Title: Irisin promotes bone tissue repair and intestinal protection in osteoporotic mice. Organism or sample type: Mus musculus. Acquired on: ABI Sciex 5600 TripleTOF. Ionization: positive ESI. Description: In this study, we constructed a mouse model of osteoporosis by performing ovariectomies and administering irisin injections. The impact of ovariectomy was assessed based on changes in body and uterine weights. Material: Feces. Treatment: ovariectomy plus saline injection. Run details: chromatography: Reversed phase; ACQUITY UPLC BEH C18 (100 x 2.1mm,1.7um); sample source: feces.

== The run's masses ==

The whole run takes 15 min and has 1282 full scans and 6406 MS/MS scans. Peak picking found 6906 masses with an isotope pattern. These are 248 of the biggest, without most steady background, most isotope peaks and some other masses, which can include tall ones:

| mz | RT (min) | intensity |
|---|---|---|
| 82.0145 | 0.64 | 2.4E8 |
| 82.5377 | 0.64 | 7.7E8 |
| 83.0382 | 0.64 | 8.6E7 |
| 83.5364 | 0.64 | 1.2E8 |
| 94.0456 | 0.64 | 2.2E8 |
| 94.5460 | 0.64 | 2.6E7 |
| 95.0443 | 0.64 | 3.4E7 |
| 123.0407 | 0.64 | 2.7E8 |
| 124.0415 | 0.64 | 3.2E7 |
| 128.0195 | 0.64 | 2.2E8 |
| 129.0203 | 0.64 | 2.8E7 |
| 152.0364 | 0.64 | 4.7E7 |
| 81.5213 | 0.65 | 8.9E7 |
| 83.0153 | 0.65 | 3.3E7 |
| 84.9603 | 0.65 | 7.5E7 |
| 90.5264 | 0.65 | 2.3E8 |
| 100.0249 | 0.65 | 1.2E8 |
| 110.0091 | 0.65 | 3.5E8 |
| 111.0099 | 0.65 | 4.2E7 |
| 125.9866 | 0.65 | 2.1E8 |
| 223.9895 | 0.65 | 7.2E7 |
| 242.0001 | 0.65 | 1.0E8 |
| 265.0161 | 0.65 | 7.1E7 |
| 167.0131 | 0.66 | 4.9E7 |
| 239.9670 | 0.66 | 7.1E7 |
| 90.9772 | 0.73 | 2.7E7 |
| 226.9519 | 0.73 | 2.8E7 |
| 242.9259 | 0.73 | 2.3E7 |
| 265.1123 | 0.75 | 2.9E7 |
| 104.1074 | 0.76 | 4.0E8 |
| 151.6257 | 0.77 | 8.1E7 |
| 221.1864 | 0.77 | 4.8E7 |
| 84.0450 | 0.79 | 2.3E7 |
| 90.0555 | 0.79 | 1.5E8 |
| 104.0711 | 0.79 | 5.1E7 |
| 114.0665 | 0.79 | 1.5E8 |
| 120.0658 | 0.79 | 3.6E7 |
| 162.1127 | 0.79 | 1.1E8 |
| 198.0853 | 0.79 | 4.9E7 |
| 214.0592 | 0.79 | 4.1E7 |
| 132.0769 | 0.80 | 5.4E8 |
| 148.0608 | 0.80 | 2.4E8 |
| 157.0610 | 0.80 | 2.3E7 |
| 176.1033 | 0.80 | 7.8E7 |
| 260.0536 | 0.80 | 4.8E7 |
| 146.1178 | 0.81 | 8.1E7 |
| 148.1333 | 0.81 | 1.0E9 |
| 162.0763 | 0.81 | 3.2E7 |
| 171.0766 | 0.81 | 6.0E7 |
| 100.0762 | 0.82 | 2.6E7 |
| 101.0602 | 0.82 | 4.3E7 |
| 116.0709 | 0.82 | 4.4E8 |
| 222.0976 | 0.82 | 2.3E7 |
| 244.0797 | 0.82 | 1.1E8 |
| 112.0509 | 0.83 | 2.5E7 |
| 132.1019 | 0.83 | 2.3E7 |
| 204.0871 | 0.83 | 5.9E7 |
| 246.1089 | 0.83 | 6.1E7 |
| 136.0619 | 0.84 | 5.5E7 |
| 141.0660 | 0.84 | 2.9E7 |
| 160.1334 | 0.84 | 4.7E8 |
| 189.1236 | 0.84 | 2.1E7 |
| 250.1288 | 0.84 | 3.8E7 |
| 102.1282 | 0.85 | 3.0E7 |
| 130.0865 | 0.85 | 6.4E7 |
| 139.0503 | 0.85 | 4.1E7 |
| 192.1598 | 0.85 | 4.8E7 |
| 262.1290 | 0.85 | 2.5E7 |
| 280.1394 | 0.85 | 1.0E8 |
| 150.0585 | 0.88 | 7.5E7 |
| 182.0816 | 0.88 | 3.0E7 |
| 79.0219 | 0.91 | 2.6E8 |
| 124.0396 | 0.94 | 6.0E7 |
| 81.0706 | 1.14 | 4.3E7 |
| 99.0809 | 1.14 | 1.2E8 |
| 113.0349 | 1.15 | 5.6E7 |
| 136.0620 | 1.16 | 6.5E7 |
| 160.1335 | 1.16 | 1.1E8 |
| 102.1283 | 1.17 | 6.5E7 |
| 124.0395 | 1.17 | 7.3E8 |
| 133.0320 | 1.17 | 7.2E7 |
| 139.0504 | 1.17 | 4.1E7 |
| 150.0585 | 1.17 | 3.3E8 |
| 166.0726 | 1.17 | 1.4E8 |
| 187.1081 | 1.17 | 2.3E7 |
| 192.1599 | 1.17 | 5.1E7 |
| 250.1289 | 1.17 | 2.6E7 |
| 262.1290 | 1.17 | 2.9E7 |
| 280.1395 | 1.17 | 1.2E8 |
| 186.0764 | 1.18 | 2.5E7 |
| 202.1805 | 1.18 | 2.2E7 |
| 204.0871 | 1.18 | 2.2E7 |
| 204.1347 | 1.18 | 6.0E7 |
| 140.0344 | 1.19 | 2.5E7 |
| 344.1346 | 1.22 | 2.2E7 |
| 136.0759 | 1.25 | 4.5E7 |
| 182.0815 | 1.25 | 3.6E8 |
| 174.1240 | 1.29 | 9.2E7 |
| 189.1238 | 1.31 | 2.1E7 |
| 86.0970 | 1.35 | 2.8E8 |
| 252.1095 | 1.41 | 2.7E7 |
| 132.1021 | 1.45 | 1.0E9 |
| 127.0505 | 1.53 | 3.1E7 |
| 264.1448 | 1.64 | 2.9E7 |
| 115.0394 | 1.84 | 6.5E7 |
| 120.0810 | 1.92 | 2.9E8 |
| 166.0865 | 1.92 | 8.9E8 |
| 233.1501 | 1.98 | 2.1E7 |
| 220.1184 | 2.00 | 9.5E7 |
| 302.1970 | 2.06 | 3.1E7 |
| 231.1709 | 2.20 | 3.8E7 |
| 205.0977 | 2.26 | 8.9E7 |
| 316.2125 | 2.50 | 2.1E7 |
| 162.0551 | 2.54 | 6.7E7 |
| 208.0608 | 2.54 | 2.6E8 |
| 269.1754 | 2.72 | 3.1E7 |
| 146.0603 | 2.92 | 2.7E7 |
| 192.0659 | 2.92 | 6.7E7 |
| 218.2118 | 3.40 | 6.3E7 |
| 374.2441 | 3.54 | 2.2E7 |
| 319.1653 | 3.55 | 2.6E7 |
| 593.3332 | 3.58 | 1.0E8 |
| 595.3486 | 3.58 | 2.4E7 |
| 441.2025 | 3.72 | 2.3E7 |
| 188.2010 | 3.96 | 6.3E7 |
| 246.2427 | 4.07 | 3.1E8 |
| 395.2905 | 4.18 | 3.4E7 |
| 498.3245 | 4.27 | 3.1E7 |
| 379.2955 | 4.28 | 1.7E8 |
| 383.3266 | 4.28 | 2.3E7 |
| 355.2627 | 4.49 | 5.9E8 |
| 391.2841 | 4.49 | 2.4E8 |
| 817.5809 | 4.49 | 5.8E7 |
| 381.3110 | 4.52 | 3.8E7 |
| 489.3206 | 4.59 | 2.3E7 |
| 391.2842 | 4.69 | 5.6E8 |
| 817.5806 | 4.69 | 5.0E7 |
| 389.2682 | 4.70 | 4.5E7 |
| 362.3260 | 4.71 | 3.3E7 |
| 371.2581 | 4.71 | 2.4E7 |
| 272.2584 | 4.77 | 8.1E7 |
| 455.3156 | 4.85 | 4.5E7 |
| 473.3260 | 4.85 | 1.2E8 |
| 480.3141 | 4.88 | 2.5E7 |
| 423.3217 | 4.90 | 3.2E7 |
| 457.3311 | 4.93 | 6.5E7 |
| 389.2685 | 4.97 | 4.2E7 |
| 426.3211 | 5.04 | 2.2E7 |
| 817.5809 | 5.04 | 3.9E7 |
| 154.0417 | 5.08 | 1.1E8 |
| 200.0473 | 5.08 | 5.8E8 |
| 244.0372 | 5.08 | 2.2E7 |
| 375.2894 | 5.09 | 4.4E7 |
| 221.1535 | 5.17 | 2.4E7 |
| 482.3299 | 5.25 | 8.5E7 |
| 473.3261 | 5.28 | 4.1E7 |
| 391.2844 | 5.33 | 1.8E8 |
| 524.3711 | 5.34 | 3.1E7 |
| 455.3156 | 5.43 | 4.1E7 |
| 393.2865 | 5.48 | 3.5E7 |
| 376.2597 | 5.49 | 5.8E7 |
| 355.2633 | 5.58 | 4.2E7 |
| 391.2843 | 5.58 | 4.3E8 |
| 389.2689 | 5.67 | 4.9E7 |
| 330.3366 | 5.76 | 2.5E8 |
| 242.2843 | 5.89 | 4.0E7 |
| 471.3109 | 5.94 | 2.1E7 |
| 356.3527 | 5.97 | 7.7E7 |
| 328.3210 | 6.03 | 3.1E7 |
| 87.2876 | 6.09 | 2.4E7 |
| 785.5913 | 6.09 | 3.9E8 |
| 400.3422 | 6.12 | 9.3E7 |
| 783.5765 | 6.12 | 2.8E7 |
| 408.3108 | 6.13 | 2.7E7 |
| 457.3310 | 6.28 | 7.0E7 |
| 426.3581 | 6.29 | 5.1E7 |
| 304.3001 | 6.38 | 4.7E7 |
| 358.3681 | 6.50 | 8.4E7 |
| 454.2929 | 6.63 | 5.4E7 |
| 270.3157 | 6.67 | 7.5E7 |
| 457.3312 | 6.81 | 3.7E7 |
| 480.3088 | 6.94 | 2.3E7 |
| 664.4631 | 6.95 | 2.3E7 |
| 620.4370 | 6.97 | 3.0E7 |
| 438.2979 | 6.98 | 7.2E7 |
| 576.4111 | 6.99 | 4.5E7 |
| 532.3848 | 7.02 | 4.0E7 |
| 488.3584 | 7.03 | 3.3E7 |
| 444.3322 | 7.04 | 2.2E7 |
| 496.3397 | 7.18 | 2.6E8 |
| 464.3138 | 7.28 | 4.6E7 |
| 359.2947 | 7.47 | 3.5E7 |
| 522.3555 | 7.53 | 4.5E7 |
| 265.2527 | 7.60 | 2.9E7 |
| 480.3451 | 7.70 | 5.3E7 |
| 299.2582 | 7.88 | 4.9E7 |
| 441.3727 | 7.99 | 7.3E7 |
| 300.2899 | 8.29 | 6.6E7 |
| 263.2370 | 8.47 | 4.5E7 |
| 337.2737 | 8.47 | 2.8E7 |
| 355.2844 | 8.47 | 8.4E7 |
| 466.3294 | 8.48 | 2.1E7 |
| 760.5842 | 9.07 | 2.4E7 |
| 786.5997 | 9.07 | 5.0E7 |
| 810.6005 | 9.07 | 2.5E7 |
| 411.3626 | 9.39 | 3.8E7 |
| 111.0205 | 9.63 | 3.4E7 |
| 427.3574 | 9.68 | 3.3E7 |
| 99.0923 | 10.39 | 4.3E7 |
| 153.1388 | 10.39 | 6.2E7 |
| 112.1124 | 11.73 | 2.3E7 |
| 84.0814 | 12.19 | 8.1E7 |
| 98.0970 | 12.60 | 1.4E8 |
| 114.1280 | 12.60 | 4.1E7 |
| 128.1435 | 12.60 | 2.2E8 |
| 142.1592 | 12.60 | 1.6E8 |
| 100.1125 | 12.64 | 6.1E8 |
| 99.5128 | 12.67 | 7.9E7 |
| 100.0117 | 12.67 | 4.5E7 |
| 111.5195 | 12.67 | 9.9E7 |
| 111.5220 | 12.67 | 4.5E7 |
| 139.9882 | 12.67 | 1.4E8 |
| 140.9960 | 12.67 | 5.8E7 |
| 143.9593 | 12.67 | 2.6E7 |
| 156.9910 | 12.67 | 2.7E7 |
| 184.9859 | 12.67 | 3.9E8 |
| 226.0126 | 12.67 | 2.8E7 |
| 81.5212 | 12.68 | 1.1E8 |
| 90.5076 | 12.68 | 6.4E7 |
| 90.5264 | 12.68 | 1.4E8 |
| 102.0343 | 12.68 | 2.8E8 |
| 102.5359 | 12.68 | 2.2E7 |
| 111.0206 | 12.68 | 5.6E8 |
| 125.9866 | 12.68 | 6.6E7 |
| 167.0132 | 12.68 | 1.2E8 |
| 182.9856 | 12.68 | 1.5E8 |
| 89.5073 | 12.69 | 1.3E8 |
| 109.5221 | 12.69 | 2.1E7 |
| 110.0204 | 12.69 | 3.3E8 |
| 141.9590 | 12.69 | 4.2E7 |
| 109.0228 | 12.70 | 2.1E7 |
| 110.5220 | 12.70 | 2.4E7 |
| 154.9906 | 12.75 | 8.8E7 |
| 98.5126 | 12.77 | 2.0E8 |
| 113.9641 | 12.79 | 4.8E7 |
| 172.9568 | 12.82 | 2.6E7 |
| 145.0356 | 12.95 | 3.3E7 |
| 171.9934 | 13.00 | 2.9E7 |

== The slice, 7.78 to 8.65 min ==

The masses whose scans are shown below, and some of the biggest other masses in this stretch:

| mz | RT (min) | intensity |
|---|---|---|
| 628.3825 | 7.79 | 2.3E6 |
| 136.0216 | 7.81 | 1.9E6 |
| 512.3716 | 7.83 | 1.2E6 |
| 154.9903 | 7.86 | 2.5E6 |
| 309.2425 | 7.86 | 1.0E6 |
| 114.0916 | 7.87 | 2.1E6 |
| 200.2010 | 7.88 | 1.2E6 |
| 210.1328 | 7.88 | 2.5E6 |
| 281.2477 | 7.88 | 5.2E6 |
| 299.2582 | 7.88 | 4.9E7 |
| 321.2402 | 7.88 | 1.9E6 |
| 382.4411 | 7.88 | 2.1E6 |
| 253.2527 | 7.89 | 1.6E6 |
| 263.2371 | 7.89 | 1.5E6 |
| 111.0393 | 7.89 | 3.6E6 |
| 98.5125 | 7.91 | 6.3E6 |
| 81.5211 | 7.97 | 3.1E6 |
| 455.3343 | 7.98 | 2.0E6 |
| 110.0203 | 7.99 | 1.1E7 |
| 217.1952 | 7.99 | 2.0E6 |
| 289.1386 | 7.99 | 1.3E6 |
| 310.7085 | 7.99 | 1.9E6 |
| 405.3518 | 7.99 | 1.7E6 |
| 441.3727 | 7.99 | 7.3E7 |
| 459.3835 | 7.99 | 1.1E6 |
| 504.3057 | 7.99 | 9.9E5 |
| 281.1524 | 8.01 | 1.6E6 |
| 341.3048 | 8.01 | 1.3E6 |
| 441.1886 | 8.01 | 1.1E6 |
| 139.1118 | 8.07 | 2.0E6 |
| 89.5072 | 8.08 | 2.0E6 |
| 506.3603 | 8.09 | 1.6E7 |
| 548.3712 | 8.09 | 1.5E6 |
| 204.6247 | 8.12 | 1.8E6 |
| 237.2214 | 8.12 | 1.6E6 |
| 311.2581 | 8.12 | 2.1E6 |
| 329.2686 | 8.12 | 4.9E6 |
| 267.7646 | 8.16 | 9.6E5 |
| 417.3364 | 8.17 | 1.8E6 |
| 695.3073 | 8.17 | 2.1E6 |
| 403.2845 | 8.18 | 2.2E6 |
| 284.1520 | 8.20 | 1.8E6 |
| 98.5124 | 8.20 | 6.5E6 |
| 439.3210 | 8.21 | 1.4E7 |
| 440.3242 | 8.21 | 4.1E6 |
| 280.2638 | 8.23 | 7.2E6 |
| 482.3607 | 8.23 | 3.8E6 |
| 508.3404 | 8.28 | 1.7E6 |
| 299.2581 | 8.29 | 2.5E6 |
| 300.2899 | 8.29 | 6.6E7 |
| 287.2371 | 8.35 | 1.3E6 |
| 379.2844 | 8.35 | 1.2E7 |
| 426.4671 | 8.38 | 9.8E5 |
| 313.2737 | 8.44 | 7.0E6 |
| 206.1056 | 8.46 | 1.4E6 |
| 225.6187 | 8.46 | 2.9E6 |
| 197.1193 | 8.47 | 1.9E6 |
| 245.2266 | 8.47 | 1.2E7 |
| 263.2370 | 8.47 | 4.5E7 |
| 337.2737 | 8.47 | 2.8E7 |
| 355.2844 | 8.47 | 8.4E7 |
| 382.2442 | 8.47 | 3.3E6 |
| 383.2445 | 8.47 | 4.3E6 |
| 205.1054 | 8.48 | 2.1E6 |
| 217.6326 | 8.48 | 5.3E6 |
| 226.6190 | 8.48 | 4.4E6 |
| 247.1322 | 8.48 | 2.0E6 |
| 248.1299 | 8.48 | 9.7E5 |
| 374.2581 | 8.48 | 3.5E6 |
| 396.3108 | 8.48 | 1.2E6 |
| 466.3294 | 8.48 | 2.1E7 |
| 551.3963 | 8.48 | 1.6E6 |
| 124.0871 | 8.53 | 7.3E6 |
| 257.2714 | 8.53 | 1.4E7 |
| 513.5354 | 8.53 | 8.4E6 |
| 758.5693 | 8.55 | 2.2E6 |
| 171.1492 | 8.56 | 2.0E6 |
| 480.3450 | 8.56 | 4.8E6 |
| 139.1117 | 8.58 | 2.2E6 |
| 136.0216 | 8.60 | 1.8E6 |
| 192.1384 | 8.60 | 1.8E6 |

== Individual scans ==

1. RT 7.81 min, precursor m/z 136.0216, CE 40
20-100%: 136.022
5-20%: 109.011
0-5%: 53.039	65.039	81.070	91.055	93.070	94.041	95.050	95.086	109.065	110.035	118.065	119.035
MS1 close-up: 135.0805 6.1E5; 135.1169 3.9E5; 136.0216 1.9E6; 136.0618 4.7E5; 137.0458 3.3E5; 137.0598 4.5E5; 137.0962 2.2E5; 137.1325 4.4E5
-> Ion formula C7H6NS+; adduct and structure open.

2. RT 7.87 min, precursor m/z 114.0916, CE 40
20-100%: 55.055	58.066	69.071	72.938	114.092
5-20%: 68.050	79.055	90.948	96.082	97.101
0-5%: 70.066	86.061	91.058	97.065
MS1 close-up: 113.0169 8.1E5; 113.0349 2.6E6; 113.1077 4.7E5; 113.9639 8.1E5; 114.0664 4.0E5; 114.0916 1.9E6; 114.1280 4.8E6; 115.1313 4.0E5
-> Likely Caprolactam, OC1=NCCCCC1 (C6H11NO, [M+H]+). (p = 0.74) The spectrum may be mixed.
Peak assignments: m/z 114.092 C6H12NO+ (precursor); m/z 97.065 C6H9O+ (loss of NH3); m/z 96.082 C6H10N+ (loss of H2O); m/z 86.061 C4H8NO+ (loss of C2H4); m/z 79.055 C6H7+ (loss of H2O + NH3); m/z 70.066 C4H8N+ (loss of C2H4O); m/z 69.071 C5H9+ (loss of CH3NO); m/z 68.050 C4H6N+ (loss of C2H6O); m/z 58.066 C3H8N+ (loss of C3H4O); m/z 55.055 C4H7+ (loss of C2H5NO)
Possible structures for C6H11NO [M+H]+ (probability): Caprolactam, OC1=NCCCCC1: 0.74; something else: 0.26

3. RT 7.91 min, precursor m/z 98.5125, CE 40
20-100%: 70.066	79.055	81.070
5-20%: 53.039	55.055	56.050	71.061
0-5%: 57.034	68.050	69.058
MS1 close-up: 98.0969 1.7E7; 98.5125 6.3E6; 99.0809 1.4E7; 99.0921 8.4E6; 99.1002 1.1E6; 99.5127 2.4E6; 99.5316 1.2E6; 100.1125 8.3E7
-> No confident formula. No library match. The spectrum may be mixed.

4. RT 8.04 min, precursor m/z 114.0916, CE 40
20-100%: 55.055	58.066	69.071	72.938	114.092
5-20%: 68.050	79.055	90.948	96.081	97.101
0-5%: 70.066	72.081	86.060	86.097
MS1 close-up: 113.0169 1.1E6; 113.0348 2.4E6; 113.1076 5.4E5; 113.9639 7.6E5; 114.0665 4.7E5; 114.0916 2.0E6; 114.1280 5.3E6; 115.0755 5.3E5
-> Ion C6H12NO+, likely [M+H]+ of C6H11NO; structure open. (p = 0.79) The spectrum may be mixed.
Peak assignments: m/z 114.092 C6H12NO+ (precursor); m/z 96.081 C6H10N+ (loss of H2O); m/z 86.097 C5H12N+ (loss of CO); m/z 86.060 C4H8NO+ (loss of C2H4); m/z 79.055 C6H7+ (loss of H2O + NH3); m/z 72.081 C4H10N+ (loss of C2H2O); m/z 70.066 C4H8N+ (loss of C2H4O); m/z 69.071 C5H9+ (loss of CH3NO); m/z 68.050 C4H6N+ (loss of C2H6O); m/z 58.066 C3H8N+ (loss of C3H4O); m/z 55.055 C4H7+ (loss of C2H5NO)
Possible structures for C6H11NO [M+H]+ (probability): Caprolactam, OC1=NCCCCC1: 0.35; something else: 0.65

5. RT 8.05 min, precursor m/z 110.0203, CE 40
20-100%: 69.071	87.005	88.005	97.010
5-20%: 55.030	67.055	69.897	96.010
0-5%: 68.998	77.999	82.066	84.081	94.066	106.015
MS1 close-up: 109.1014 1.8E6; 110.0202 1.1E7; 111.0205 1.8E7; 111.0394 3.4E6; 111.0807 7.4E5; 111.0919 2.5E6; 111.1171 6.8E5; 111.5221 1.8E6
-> No confident formula. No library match.

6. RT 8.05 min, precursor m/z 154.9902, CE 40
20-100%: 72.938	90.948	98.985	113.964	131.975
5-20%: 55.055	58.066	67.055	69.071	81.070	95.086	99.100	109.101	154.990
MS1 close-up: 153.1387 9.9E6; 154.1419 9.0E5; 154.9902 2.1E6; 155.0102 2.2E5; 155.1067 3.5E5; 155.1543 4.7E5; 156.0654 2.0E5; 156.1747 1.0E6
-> No confident formula. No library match.

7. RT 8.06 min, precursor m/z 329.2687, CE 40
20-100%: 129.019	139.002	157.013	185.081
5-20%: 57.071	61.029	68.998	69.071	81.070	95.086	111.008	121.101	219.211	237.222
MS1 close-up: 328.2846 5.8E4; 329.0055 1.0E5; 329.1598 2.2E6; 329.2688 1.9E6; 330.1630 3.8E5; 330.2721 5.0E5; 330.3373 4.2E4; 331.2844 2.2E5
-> Tentative composition C19H37O4+. The spectrum may be mixed.

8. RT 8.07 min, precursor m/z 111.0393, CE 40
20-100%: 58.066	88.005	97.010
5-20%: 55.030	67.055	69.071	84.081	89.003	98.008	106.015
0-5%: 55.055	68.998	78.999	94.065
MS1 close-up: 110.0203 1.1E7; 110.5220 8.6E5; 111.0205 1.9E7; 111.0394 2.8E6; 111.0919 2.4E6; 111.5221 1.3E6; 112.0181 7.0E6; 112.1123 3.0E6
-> No confident formula. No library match. The spectrum may be mixed.

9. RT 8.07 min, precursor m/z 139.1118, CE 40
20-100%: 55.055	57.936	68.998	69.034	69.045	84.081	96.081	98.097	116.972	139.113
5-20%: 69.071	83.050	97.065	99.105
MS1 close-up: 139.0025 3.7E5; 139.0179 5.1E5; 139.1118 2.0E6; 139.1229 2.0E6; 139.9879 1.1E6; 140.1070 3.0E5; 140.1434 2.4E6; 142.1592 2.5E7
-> By mass alone: 98.097 C6H12N+, 97.065 C6H9O+, 96.081 C6H10N+, 84.081 C5H10N+, 83.050 C5H7O+, 69.071 C5H9+, 69.045 C3H5N2+, 69.034 C4H5O+, 55.055 C4H7+. Often a marker: 84.081 (lysine or pipecolate immonium); isomers are possible. No confident formula. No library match. The spectrum may be mixed.

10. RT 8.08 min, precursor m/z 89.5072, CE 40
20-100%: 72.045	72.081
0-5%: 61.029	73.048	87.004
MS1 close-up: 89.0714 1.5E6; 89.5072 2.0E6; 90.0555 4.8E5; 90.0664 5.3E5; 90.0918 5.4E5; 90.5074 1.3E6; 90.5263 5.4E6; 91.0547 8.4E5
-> No confident formula. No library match. The spectrum may be mixed.

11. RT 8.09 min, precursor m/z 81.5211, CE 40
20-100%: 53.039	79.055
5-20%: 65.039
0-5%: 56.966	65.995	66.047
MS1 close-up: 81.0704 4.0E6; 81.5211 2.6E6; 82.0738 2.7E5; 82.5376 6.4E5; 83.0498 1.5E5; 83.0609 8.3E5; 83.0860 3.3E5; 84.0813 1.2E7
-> No confident formula. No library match. The spectrum may be mixed.

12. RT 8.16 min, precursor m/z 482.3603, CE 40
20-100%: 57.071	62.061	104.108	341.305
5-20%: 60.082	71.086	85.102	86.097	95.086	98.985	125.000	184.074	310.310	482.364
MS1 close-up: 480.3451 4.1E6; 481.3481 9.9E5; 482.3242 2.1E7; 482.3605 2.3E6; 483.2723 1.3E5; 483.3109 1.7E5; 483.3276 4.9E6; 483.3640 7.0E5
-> Ion formula C24H53NO6P+; adduct and structure open. (p = 0.99) Likely class: Glycerophospholipids. The spectrum may be mixed.
Peak assignments: m/z 482.364 C24H53NO6P+ (precursor); m/z 184.074 C5H15NO4P+; m/z 125.000 C2H6O4P+; m/z 104.108 C5H14NO+; m/z 98.985 H4O4P+; m/z 95.086 C7H11+; m/z 86.097 C5H12N+; m/z 85.102 C6H13+; m/z 71.086 C5H11+; m/z 62.061 C2H8NO+; m/z 60.082 C3H10N+; m/z 57.071 C4H9+

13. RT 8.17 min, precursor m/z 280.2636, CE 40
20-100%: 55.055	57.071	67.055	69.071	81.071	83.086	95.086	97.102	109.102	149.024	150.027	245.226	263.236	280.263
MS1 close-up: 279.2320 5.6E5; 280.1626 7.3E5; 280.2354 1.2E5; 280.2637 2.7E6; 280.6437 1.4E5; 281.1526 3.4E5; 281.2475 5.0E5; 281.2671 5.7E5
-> Tentatively the lipid FA 18:2 amide (C18H33NO, [M+H]+). (p = 0.66).
Peak assignments: m/z 280.263 C18H34NO+ (precursor); m/z 109.102 C8H13+ (loss of C10H21NO); m/z 97.102 C7H13+ (loss of C11H21NO); m/z 95.086 C7H11+ (loss of C11H23NO); m/z 83.086 C6H11+ (loss of C12H23NO); m/z 81.071 C6H9+ (loss of C12H25NO); m/z 69.071 C5H9+; m/z 67.055 C5H7+; m/z 57.071 C4H9+; m/z 55.055 C4H7+

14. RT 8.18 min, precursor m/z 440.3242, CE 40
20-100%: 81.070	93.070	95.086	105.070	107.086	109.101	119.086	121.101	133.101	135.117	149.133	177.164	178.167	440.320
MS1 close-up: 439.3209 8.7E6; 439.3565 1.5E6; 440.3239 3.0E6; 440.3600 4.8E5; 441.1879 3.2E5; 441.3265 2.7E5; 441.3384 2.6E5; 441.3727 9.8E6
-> Ion formula C29H43O3+; adduct and structure open. What was isolated is the M+1 isotope of that ion. (p = 0.97)

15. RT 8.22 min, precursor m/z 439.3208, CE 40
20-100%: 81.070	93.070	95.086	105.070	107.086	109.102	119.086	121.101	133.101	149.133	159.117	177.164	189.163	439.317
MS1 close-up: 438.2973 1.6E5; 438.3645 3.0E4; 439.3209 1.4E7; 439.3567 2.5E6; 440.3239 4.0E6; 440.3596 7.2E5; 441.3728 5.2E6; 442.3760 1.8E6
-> By mass alone: 159.117 C12H15+, 149.133 C11H17+, 133.101 C10H13+, 121.101 C9H13+, 119.086 C9H11+, 109.102 C8H13+, 107.086 C8H11+, 105.070 C8H9+, 95.086 C7H11+, 93.070 C7H9+, 81.070 C6H9+. No confident formula. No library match.

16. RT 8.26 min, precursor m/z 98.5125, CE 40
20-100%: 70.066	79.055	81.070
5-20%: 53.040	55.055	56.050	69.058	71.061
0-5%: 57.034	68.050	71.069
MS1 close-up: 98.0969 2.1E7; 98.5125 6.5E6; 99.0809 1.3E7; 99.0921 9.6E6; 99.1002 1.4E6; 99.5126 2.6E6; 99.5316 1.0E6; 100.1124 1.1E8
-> No confident formula. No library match. The spectrum may be mixed.

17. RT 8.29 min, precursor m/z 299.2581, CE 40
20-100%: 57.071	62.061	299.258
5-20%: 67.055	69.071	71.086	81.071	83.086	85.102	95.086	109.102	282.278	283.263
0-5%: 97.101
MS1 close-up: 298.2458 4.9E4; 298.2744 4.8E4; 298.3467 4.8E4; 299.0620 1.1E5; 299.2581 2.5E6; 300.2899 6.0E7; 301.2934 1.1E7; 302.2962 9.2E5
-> Tentative composition C18H35O3+. The call may need more than this one scan. Much of the strong signal is not assigned to this ion.

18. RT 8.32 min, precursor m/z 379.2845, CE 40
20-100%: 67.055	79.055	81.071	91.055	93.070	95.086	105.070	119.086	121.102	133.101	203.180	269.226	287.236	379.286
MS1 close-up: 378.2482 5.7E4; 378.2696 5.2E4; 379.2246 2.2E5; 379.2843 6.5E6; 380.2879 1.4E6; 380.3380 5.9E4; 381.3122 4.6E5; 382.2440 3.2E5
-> Ion formula C23H39O4+; adduct and structure open. (p = 1.00). Likely class: Glycerolipids.
Peak assignments: m/z 379.286 C23H39O4+ (precursor); m/z 203.180 C15H23+ (loss of C8H16O4); m/z 133.101 C10H13+; m/z 121.102 C9H13+; m/z 119.086 C9H11+; m/z 105.070 C8H9+; m/z 95.086 C7H11+; m/z 93.070 C7H9+; m/z 91.055 C7H7+; m/z 81.071 C6H9+; m/z 79.055 C6H7+; m/z 67.055 C5H7+

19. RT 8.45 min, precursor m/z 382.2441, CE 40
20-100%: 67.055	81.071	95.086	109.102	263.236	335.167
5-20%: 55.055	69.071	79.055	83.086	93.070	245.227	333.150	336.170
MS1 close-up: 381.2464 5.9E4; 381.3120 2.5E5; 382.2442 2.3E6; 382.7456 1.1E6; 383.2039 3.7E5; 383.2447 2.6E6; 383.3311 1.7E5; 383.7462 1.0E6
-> By mass alone: 109.102 C8H13+, 95.086 C7H11+, 93.070 C7H9+, 83.086 C6H11+, 81.071 C6H9+, 79.055 C6H7+, 69.071 C5H9+, 67.055 C5H7+, 55.055 C4H7+. No confident formula. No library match.

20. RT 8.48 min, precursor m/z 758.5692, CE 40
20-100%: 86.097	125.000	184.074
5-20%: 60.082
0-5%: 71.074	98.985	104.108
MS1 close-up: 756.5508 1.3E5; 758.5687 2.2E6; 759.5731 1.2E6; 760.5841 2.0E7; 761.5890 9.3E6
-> Lipid: PC 34:2 (C42H80NO8P, [M+H]+).
Peak assignments: m/z 184.074 C5H15NO4P+; m/z 125.000 C2H6O4P+; m/z 86.097 C5H12N+; m/z 60.082 C3H10N+

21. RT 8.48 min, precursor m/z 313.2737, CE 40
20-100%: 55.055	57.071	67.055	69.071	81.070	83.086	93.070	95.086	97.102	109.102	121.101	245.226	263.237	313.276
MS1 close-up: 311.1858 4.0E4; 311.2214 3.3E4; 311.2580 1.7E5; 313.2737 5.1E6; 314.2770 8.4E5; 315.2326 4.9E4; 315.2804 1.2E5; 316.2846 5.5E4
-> Ion formula C19H37O3+; adduct and structure open. (p = 1.00). Likely class: Fatty Acyls.
Peak assignments: m/z 313.276 C19H37O3+ (precursor); m/z 263.237 C18H31O+; m/z 245.226 C18H29+; m/z 121.101 C9H13+; m/z 109.102 C8H13+; m/z 97.102 C7H13+; m/z 95.086 C7H11+; m/z 93.070 C7H9+; m/z 83.086 C6H11+; m/z 81.070 C6H9+; m/z 69.071 C5H9+; m/z 67.055 C5H7+; m/z 57.071 C4H9+; m/z 55.055 C4H7+

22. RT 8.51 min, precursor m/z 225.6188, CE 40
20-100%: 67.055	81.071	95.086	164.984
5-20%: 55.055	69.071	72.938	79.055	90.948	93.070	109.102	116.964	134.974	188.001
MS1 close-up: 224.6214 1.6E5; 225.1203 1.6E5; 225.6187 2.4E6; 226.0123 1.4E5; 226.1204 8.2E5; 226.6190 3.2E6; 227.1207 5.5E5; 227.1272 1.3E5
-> No confident formula. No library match.

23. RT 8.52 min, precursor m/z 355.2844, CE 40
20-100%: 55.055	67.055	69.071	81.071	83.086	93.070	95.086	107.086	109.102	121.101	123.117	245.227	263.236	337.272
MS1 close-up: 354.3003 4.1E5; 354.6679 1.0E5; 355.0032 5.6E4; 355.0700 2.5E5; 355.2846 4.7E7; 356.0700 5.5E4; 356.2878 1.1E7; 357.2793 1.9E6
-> Ion C21H39O4+, likely [M+H]+ of C21H38O4; structure open. (p = 0.97).
Peak assignments: m/z 245.227 C18H29+; m/z 123.117 C9H15+; m/z 121.101 C9H13+; m/z 109.102 C8H13+; m/z 107.086 C8H11+; m/z 95.086 C7H11+; m/z 93.070 C7H9+; m/z 83.086 C6H11+; m/z 81.071 C6H9+; m/z 69.071 C5H9+; m/z 67.055 C5H7+; m/z 55.055 C4H7+

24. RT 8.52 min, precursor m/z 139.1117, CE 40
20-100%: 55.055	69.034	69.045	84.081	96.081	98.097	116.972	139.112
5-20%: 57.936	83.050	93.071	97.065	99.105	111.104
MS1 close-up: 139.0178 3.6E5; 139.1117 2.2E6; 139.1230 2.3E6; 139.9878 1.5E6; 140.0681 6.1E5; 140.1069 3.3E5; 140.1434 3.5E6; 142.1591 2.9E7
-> By mass alone: 98.097 C6H12N+, 97.065 C6H9O+, 96.081 C6H10N+, 93.071 C7H9+, 84.081 C5H10N+, 83.050 C5H7O+, 69.045 C3H5N2+, 69.034 C4H5O+, 55.055 C4H7+. Often a marker: 84.081 (lysine or pipecolate immonium); isomers are possible. No confident formula. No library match. The spectrum may be mixed.

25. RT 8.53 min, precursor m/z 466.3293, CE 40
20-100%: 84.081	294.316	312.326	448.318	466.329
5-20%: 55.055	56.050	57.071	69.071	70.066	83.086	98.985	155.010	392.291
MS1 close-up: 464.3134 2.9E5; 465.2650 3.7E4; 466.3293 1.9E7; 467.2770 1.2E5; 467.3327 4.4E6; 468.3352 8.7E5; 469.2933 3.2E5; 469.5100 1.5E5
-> Ion C23H49NO6P+, likely [M+H]+ of C23H48NO6P; structure open. (p = 0.97). Likely class: Glycerophospholipids.
Peak assignments: m/z 466.329 C23H49NO6P+ (precursor); m/z 312.326 C20H42NO+ (loss of C3H7O5P); m/z 294.316 C20H40N+ (loss of C3H9O6P); m/z 155.010 C3H8O5P+; m/z 98.985 H4O4P+; m/z 84.081 C5H10N+; m/z 83.086 C6H11+; m/z 70.066 C4H8N+; m/z 69.071 C5H9+; m/z 57.071 C4H9+; m/z 56.050 C3H6N+; m/z 55.055 C4H7+

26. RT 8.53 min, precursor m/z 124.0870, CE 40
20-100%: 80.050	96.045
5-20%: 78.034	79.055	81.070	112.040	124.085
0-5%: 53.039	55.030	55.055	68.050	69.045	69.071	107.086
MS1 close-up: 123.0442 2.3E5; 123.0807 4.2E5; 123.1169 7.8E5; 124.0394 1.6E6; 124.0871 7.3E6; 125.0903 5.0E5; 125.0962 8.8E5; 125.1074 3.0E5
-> Ion C6H10N3+, likely [M+H]+ of C6H9N3; structure open.

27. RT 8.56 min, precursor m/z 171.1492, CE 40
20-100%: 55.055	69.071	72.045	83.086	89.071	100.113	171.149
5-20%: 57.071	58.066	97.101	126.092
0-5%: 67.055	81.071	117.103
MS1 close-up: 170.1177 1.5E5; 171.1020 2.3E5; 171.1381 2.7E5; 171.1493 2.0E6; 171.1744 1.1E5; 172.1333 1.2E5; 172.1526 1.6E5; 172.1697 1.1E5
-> Ion C9H19N2O+, likely [M+H]+ of C9H18N2O; structure open. (p = 0.75).
Peak assignments: m/z 171.149 C9H19N2O+ (precursor); m/z 126.092 C7H12NO+ (loss of C2H7N); m/z 117.103 C5H13N2O+ (loss of C4H6); m/z 100.113 C6H14N+ (loss of C3H5NO); m/z 97.101 C7H13+ (loss of C2H6N2O); m/z 89.071 C3H9N2O+ (loss of C6H10); m/z 83.086 C6H11+ (loss of C3H8N2O); m/z 81.071 C6H9+ (loss of C3H10N2O); m/z 72.045 C3H6NO+ (loss of C6H13N); m/z 69.071 C5H9+ (loss of C4H10N2O); m/z 67.055 C5H7+ (loss of C4H12N2O); m/z 58.066 C3H8N+ (loss of C6H11NO); m/z 57.071 C4H9+ (loss of C5H10N2O); m/z 55.055 C4H7+ (loss of C5H12N2O)

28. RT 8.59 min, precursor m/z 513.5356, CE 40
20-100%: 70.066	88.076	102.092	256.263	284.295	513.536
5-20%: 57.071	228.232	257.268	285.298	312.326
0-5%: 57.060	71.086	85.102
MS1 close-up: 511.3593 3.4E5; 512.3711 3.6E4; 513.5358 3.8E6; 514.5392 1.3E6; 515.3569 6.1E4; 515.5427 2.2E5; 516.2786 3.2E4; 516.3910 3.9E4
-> Tentative formulas, best first: C32H69N2O2+ 0.76. Top candidate: [M+H]+ of C32H68N2O2. If C32H69N2O2+: peaks explained: 312.326 C20H42NO+, 284.295 C18H38NO+, 256.263 C16H34NO+, 228.232 C14H30NO+, 102.092 C5H12NO+, 88.076 C4H10NO+, 71.086 C5H11+, 70.066 C4H8N+, 57.071 C4H9+. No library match.

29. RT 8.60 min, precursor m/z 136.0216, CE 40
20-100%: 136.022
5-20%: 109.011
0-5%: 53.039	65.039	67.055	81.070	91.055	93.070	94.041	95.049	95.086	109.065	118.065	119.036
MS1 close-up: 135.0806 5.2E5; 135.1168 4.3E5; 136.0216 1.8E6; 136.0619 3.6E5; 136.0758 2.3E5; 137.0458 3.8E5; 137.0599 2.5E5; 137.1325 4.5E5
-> Ion formula C7H6NS+; adduct and structure open.

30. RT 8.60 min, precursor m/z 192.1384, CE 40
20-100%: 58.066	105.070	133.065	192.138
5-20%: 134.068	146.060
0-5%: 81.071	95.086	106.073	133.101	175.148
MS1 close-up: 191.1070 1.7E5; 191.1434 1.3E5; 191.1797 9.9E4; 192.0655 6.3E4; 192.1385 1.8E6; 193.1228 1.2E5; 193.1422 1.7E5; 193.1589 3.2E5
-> [M]+ of C12H18NO; a weak lead is (4-acetylphenyl)methyl-trimethylazanium, CC(=O)c1ccc(C[N+](C)(C)C)cc1 or something close to it. (p = 0.52).
Peak assignments: m/z 192.138 C12H18NO+ (precursor); m/z 133.065 C9H9O+ (loss of C3H9N); m/z 105.070 C8H9+ (loss of C4H9NO); m/z 58.066 C3H8N+ (loss of C9H10O)
Possible structures for C12H18NO [M]+ (probability): (4-acetylphenyl)methyl-trimethylazanium, CC(=O)c1ccc(C[N+](C)(C)C)cc1: 0.43; something else: 0.57

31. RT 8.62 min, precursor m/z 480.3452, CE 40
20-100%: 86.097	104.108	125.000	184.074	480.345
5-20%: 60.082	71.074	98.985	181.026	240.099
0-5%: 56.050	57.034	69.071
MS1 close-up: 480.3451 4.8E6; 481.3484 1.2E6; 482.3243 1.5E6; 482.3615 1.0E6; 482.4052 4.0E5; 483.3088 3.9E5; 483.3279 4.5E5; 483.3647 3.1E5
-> Ion formula C24H51NO6P+; adduct and structure open. (p = 1.00). Likely class: Glycerophospholipids.
Peak assignments: m/z 480.345 C24H51NO6P+ (precursor); m/z 184.074 C5H15NO4P+; m/z 181.026 C5H10O5P+; m/z 125.000 C2H6O4P+; m/z 104.108 C5H14NO+; m/z 98.985 H4O4P+; m/z 86.097 C5H12N+; m/z 60.082 C3H10N+

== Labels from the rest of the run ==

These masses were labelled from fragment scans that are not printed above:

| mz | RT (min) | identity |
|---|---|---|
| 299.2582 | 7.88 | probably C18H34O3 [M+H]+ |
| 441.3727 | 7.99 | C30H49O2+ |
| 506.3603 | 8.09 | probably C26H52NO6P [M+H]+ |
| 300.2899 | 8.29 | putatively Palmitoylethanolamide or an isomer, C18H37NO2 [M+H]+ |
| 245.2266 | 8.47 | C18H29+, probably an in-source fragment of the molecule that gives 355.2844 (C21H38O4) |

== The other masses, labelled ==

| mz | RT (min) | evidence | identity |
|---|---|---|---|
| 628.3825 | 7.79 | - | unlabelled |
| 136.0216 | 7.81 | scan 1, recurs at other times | probably C7H6NS+ (perhaps background, or a peak's tail) |
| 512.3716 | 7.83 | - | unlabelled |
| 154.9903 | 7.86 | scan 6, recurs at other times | unlabelled (perhaps background, or a peak's tail) |
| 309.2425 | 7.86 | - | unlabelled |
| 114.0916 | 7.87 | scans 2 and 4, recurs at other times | likely Caprolactam, C6H11NO [M+H]+ (the spectrum may be mixed), usually a lab contaminant (perhaps background, or a peak's tail) |
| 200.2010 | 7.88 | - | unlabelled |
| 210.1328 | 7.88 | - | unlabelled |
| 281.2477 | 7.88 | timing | probably [M+H-H2O]+ of the molecule that gives 299.2582 (C18H34O3) |
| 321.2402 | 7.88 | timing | probably [M+Na]+ of the molecule that gives 299.2582 (C18H34O3) |
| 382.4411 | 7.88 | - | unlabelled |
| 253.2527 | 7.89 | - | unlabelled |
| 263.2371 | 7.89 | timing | probably [M+H-2H2O]+ of the molecule that gives 299.2582 (C18H34O3) |
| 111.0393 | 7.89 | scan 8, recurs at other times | unlabelled (perhaps background, or a peak's tail) |
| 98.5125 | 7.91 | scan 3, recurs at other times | unlabelled (perhaps background, or a peak's tail) |
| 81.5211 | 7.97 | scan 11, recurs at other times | unlabelled (perhaps background, or a peak's tail) |
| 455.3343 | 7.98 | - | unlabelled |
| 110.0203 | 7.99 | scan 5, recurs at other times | unlabelled (perhaps background, or a peak's tail) |
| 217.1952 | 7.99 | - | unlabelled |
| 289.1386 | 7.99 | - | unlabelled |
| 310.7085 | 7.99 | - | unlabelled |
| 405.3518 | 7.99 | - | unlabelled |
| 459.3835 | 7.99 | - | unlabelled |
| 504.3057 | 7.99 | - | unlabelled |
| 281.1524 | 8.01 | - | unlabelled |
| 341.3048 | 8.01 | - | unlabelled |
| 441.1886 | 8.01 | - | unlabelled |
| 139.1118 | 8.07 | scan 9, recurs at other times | unlabelled (perhaps background, or a peak's tail) |
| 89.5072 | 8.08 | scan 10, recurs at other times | unlabelled (perhaps background, or a peak's tail) |
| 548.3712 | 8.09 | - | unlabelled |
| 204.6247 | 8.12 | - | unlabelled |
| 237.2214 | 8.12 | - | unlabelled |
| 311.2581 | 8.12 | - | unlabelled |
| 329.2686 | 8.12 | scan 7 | tentatively C19H37O4+ (the spectrum may be mixed) |
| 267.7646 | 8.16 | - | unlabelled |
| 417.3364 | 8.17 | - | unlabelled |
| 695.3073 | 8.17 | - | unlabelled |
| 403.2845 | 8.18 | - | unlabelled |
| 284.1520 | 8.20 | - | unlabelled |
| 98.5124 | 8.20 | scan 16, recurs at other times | unlabelled (perhaps background, or a peak's tail) |
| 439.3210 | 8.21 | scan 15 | unlabelled |
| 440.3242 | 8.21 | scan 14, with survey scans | probably an isotope peak of 439.3210 |
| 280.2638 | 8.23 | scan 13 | tentatively FA 18:2 amide, C18H33NO [M+H]+ |
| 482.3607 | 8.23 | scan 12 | C24H53NO6P+ (the spectrum may be mixed) |
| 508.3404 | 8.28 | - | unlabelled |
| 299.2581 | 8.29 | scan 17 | tentatively C18H35O3+ (the spectrum may be mixed) |
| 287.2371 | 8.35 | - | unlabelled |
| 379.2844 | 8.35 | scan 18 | C23H39O4+ |
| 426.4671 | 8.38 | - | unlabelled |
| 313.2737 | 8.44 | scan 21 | C19H37O3+ |
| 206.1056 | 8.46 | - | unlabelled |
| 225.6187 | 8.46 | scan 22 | unlabelled |
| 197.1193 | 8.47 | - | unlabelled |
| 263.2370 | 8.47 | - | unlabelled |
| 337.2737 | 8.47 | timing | probably [M+H-H2O]+ of the molecule that gives 355.2844 (C21H38O4) |
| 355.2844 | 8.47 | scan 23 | probably C21H38O4 [M+H]+ |
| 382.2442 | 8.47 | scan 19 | unlabelled |
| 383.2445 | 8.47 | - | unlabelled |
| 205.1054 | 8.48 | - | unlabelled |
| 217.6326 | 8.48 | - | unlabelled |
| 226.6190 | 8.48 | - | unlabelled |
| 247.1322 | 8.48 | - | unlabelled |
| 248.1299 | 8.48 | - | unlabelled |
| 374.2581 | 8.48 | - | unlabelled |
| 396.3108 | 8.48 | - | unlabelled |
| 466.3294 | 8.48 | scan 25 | probably C23H48NO6P [M+H]+ |
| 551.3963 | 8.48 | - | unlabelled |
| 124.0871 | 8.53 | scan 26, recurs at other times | probably C6H9N3 [M+H]+ (perhaps background, or a peak's tail) |
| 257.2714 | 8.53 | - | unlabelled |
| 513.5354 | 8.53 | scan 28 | unlabelled |
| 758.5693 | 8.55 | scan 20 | PC 34:2, C42H80NO8P [M+H]+ |
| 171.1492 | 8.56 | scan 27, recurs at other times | probably C9H18N2O [M+H]+ (perhaps background, or a peak's tail) |
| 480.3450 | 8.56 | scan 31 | C24H51NO6P+ |
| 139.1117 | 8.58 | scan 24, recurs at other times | unlabelled (perhaps background, or a peak's tail) |
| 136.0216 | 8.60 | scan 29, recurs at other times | probably C7H6NS+ (perhaps background, or a peak's tail) |
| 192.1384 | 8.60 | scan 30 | tentatively (4-acetylphenyl)methyl-trimethylazanium or an isomer, C12H18NO [M]+ |

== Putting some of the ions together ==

- At 7.88 min, 4 masses probably come from one molecule, C18H34O3: 299.2582 [M+H]+, 321.2402 [M+Na]+, 281.2477 [M+H-H2O]+ and 263.2371 [M+H-2H2O]+.
- At 8.47 min, 3 masses probably come from one molecule, C21H38O4: 355.2844 [M+H]+, 337.2737 [M+H-H2O]+ and 245.2266 fragment.